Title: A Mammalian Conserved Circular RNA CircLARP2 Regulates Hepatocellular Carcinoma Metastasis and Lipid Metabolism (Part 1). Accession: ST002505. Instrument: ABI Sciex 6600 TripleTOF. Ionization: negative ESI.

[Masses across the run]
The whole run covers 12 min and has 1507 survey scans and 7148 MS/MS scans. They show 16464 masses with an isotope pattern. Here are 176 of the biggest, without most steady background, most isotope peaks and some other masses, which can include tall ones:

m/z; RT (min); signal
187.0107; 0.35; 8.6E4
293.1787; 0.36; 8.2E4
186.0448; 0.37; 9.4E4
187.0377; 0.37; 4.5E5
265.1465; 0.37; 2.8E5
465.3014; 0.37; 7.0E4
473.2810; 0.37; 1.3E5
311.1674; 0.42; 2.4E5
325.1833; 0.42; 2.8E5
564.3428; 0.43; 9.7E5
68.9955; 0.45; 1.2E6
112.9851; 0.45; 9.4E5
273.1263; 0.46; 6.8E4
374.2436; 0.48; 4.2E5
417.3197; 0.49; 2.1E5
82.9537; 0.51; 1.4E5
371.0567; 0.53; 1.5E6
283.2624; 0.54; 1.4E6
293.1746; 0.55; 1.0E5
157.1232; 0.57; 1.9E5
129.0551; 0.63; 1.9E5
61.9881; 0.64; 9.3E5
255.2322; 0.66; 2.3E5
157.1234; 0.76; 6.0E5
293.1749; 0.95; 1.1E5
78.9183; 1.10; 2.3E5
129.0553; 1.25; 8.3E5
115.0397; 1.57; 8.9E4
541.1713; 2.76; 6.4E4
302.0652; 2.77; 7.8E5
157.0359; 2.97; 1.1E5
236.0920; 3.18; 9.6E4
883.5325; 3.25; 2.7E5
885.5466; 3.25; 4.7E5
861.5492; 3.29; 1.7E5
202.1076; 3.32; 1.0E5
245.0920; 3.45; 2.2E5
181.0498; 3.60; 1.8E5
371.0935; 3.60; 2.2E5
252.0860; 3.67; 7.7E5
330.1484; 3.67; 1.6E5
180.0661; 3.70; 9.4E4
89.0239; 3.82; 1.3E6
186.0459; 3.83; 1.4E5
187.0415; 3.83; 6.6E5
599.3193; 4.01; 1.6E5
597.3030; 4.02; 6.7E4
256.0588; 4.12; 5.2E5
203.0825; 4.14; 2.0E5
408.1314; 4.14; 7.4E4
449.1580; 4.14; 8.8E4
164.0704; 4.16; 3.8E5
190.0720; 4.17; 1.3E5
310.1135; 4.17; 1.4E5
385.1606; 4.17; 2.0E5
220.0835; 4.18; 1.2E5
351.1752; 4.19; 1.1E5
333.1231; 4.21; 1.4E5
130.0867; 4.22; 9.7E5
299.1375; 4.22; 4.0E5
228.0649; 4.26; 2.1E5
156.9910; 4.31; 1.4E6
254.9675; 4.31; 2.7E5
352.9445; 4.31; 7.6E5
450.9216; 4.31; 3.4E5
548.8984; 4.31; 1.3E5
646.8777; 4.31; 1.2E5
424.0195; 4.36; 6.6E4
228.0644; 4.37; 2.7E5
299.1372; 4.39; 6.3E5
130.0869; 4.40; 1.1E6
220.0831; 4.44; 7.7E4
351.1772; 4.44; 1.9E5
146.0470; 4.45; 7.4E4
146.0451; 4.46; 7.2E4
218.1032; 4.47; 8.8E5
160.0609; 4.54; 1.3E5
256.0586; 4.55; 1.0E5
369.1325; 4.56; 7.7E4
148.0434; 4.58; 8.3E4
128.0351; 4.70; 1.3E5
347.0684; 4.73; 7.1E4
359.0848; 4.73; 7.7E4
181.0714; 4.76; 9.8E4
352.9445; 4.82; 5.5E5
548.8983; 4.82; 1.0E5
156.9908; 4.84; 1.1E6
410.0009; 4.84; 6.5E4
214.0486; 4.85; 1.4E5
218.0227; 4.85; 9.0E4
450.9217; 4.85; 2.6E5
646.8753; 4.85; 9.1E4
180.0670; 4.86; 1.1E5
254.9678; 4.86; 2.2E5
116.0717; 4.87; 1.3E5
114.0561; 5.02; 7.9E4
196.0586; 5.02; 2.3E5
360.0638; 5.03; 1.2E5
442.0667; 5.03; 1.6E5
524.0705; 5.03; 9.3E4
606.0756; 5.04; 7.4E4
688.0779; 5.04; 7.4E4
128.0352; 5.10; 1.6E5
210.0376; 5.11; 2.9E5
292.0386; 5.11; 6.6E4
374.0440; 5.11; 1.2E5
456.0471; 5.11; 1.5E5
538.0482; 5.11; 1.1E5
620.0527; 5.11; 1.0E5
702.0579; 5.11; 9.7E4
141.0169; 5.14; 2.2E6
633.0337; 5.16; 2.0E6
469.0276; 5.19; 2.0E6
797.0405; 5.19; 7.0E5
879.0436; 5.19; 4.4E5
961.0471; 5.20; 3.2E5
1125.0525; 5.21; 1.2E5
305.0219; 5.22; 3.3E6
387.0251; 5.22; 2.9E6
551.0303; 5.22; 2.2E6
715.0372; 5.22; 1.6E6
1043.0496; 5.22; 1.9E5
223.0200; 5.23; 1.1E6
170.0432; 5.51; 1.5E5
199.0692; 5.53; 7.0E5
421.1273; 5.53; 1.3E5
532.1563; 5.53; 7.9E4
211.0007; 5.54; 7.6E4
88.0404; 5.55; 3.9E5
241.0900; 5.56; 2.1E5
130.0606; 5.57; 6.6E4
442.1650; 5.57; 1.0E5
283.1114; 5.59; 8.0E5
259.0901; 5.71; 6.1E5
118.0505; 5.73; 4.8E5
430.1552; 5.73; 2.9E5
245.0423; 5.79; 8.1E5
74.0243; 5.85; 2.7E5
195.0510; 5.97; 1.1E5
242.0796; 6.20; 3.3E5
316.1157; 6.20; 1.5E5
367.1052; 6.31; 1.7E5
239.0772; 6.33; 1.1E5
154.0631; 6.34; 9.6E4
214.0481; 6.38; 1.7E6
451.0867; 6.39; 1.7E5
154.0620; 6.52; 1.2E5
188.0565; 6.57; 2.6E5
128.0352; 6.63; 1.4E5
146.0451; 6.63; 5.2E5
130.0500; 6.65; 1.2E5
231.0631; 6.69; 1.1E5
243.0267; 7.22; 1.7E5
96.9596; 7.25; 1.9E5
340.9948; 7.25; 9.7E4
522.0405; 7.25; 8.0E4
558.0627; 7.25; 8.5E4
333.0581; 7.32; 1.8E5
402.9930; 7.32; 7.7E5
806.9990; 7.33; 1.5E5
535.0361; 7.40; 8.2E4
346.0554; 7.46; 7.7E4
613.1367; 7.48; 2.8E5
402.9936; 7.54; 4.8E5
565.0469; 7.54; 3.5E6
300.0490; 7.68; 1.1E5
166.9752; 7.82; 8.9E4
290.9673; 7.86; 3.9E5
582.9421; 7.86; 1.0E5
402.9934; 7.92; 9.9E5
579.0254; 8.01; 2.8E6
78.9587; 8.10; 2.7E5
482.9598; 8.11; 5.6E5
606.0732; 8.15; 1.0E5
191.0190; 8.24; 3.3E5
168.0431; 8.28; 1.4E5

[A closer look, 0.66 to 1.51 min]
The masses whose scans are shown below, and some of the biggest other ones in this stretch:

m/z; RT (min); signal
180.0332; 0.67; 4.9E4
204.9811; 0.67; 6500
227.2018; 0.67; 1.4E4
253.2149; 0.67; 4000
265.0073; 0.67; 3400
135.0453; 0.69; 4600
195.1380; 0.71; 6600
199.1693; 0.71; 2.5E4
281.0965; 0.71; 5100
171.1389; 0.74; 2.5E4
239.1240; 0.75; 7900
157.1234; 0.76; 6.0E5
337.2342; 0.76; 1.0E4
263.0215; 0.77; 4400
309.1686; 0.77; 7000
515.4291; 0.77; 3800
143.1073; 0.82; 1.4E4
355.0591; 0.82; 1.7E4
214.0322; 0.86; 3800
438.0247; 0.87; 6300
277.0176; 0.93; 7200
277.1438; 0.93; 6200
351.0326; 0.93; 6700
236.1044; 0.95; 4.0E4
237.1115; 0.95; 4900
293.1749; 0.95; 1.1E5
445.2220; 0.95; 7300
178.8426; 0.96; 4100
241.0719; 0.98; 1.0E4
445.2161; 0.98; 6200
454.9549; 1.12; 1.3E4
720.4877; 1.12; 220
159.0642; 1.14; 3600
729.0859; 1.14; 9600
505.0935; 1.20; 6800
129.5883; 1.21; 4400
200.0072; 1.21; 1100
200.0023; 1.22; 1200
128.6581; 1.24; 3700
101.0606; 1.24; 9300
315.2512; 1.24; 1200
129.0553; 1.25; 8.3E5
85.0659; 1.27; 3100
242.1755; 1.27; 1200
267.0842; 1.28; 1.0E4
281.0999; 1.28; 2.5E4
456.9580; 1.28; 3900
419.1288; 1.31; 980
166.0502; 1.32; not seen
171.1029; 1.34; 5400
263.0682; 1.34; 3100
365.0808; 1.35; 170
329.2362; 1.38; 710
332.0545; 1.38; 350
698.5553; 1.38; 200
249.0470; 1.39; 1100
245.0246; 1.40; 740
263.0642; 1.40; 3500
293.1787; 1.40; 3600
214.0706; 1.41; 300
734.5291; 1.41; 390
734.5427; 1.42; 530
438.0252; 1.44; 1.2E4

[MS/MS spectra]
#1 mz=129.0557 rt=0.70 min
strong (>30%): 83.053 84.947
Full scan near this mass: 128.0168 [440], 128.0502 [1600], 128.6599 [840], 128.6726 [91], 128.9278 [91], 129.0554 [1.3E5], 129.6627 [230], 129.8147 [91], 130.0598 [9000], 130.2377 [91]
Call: Tentative composition C6H9O3-. A better scan would help confirm this.

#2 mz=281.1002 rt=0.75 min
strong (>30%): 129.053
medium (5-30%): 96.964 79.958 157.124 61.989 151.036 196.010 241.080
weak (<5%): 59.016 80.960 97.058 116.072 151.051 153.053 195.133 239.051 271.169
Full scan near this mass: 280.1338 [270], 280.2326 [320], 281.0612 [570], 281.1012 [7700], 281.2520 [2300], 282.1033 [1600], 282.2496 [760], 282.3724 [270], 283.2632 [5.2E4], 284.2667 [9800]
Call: Unknown.

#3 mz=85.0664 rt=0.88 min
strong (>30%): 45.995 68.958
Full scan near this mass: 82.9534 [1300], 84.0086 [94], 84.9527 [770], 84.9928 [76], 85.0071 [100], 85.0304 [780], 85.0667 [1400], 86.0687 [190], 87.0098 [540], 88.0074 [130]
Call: Tentative composition C5H9O-. Possibly formed in the source. Some main peaks are unassigned, so the spectrum may be mixed. The spectrum may be mixed.

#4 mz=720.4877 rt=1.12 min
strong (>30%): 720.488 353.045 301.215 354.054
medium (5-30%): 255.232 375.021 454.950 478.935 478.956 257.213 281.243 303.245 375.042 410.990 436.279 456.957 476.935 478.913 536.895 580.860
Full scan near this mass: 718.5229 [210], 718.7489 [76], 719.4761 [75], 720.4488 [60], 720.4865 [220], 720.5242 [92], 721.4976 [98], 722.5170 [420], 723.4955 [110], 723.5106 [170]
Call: Ranked ion formulas (unconfirmed): C37H71NO10P-, score 0.23. The spectrum may be mixed.

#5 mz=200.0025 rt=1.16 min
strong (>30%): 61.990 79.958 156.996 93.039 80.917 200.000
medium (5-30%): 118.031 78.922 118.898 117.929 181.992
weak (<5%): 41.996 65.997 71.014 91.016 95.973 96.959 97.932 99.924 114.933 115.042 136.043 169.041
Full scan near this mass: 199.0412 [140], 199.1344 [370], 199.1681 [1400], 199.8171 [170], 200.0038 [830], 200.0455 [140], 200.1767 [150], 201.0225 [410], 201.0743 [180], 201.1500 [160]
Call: Tentative composition C7H6NO4S-. Some main peaks are unassigned, so the spectrum may be mixed.

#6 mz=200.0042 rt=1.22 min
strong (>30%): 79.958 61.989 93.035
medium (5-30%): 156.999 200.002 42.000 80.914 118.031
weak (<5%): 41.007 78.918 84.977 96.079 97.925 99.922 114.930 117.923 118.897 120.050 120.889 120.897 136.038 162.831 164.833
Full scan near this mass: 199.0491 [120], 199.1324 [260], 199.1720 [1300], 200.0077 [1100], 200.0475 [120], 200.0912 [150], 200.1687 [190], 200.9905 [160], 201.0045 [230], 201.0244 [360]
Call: Tentative composition C7H6NO4S-.
Assigned peaks:
- 42.000 = CNO- (C6H6O3S lost)
- 93.035 = C6H5O- (CHNO3S lost)
- 118.031 = C7H4NO- (H2O3S lost)
- 200.002 = precursor

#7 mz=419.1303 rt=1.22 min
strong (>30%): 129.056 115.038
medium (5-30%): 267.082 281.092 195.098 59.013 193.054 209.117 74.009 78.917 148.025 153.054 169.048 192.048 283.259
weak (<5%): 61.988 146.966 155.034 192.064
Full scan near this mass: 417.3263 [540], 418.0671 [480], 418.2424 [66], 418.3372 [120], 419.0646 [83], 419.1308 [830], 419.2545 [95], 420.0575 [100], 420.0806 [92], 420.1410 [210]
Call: Ranked ion formulas (unconfirmed): C16H23N2O11-, score 0.17. Low-mass fragments fit 59.013 C2H3O2-.

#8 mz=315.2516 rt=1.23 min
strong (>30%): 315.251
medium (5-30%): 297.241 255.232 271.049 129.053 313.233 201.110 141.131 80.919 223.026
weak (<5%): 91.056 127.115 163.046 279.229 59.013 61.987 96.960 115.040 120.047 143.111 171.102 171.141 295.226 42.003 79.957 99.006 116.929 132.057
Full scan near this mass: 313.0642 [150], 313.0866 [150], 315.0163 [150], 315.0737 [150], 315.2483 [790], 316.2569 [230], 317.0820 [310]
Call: Tentative composition C18H35O4-.

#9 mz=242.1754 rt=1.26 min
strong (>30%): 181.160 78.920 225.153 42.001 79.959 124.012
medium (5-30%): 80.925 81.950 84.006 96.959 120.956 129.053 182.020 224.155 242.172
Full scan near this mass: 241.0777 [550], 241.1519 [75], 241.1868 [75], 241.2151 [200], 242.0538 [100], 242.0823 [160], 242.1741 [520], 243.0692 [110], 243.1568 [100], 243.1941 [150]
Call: Tentative composition C13H24NO3-. This spectrum alone may not be enough to confirm it. Some main peaks are unassigned, so the spectrum may be mixed. The spectrum may be mixed.

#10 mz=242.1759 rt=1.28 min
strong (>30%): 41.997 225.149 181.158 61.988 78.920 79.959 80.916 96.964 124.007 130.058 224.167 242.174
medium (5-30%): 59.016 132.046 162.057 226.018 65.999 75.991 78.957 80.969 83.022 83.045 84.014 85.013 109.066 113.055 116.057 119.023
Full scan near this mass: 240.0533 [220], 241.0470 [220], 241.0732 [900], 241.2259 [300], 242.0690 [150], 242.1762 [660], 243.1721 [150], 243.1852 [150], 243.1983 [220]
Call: Tentative composition C13H24NO3-. Some main peaks are unassigned, so the spectrum may be mixed.

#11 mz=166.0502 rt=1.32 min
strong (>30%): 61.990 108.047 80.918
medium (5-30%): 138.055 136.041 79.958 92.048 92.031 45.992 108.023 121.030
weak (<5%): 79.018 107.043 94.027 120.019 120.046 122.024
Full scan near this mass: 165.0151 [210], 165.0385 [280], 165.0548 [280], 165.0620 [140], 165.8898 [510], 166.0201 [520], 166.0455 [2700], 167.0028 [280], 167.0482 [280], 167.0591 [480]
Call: Ion formula C8H8NO3-; adduct and structure open. Some main peaks are unassigned, so the spectrum may be mixed.

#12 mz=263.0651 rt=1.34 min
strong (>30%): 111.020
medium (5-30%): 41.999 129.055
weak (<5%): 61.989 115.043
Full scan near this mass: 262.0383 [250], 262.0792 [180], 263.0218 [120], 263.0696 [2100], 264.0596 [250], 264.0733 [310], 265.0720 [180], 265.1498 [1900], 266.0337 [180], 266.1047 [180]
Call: Ranked ion formulas (unconfirmed): C12H11N2O5-, score 0.23; C10H10F3N2O3-, score 0.18.

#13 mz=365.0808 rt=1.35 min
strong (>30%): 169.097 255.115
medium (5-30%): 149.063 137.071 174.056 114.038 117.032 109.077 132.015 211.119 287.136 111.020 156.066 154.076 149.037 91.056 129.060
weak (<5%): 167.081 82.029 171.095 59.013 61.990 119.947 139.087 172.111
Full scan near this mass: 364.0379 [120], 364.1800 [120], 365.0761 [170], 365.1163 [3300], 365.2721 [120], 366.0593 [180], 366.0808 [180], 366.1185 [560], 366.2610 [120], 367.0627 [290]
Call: Ranked ion formulas (unconfirmed): C16H17N2O6S-, score 0.41. Low-mass fragments fit 109.077 C6H9N2-.

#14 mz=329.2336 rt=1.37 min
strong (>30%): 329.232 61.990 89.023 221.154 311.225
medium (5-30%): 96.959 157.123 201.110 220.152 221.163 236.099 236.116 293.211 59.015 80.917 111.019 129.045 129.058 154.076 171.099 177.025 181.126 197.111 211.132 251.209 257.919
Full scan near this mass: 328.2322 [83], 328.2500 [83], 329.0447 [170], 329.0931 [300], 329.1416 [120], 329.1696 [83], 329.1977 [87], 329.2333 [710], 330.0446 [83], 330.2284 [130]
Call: Tentative composition C18H33O5-. Some main peaks are unassigned, so the spectrum may be mixed. The spectrum may be mixed.

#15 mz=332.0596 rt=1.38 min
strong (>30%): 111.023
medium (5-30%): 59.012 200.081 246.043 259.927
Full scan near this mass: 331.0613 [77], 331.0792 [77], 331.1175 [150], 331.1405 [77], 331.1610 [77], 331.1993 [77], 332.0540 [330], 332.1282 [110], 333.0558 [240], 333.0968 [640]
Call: [M+Cl]- of C11H15N5O3S; probably 5'-methylthioadenosine, CSCC1OC(n2cnc3c(N)ncnc32)C(O)C1O or a near isomer. This ion alone may not settle the call.

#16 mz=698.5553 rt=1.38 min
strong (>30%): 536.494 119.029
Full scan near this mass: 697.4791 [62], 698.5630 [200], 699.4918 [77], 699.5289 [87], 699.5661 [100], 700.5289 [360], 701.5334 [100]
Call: Likely the lipid HexCer 34:1;O2 (C40H77NO8, [M-H]-). A better scan would help confirm this.

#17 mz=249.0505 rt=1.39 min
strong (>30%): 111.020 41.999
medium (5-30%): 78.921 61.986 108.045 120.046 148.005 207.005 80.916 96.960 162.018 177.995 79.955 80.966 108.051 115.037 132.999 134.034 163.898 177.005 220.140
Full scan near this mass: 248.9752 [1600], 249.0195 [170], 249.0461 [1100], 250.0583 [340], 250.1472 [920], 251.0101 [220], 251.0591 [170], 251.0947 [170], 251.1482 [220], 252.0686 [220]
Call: Ranked ion formulas (unconfirmed): C11H9N2O5-, score 0.30. Neutral losses: C3H6 to 207.005.

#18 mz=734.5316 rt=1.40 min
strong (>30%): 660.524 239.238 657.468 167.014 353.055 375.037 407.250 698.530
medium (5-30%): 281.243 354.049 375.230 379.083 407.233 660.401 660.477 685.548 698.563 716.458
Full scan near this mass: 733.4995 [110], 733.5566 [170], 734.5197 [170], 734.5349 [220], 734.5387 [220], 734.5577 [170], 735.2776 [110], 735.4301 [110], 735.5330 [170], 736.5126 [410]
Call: Tentative composition C40H77ClNO8-. This ion alone may not settle the call. The spectrum may be mixed.

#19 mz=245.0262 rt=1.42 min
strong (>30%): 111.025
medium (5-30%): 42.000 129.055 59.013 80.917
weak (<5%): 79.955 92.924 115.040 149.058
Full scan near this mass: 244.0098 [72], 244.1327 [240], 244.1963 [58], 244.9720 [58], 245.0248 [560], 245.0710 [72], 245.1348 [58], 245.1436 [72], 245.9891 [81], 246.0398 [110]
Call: Ranked ion formulas (unconfirmed): C8H9N2O5S-, score 0.12. Low-mass fragments fit 59.013 C2H3O2-.

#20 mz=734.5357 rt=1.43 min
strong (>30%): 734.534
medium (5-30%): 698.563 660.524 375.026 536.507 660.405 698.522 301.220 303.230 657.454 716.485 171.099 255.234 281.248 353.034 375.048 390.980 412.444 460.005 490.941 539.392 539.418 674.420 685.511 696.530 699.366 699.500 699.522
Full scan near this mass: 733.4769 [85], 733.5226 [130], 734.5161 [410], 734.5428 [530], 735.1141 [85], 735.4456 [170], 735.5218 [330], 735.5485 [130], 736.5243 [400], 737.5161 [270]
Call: Tentative composition C40H77ClNO8-. This ion alone may not settle the call.

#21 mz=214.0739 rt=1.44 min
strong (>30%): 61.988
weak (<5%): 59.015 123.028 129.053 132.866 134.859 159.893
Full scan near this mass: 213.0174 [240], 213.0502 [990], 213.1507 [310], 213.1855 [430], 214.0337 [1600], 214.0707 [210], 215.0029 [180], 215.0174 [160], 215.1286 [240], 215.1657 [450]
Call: Tentative composition C9H12NO5-. This ion alone may not settle the call.

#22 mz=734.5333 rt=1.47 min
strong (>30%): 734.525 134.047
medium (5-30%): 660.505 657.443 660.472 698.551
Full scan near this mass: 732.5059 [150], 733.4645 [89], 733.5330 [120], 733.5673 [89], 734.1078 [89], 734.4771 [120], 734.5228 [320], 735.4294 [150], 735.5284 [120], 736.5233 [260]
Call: Tentative composition C40H77ClNO8-. This ion alone may not settle the call.
Assigned peaks:
- 134.047 = C4H8NO4-
- 657.443 = C37H66ClO7-
- 698.551 = C40H76NO8- (HCl lost)
- 734.525 = precursor

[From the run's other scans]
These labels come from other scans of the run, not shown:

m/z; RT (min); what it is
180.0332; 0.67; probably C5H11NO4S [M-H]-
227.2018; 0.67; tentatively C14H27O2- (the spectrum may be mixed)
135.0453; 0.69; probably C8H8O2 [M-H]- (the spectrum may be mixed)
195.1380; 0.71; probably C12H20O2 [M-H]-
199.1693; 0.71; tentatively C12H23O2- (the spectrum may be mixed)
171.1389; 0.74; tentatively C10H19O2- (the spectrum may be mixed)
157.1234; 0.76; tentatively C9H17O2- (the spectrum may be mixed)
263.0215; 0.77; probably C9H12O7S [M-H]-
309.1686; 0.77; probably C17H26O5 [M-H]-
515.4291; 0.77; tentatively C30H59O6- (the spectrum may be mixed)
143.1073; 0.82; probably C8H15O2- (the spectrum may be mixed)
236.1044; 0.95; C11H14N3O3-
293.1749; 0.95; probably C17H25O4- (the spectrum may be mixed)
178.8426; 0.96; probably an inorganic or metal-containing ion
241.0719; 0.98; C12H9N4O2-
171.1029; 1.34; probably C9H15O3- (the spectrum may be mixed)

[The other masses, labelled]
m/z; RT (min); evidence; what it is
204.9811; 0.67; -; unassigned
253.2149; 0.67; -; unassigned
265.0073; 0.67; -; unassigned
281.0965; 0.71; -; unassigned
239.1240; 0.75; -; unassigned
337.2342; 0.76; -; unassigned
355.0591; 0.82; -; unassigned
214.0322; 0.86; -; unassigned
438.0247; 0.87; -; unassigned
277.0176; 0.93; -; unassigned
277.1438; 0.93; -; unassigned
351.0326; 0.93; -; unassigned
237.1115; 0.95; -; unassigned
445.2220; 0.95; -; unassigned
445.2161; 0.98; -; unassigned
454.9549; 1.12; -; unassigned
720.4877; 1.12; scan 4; unassigned
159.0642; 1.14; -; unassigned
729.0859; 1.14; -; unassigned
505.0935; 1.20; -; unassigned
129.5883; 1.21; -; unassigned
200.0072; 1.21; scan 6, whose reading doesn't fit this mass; unassigned
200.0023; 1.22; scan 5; tentatively C7H6NO4S- (the spectrum may be mixed)
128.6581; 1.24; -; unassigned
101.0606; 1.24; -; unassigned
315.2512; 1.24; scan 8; tentatively C18H35O4-
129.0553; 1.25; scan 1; tentatively C6H9O3-
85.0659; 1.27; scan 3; tentatively C5H9O- (the spectrum may be mixed)
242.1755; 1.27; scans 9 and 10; tentatively C13H24NO3- (the spectrum may be mixed)
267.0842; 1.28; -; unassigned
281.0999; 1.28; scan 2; unassigned
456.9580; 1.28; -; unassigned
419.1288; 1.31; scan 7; unassigned
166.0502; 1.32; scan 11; probably C8H8NO3- (the spectrum may be mixed) (not in the survey scan, so doubtful)
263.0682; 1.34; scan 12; unassigned
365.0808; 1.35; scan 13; unassigned
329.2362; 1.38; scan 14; tentatively C18H33O5- (the spectrum may be mixed)
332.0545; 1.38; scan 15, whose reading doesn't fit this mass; unassigned
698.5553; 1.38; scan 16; likely HexCer 34:1;O2, C40H77NO8 [M-H]-
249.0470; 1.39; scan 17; unassigned
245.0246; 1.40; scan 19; unassigned
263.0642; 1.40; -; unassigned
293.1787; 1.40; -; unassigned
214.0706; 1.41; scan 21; tentatively C9H12NO5-
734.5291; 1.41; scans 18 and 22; tentatively C40H77ClNO8- (the spectrum may be mixed)
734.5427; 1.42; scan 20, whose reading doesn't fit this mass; unassigned
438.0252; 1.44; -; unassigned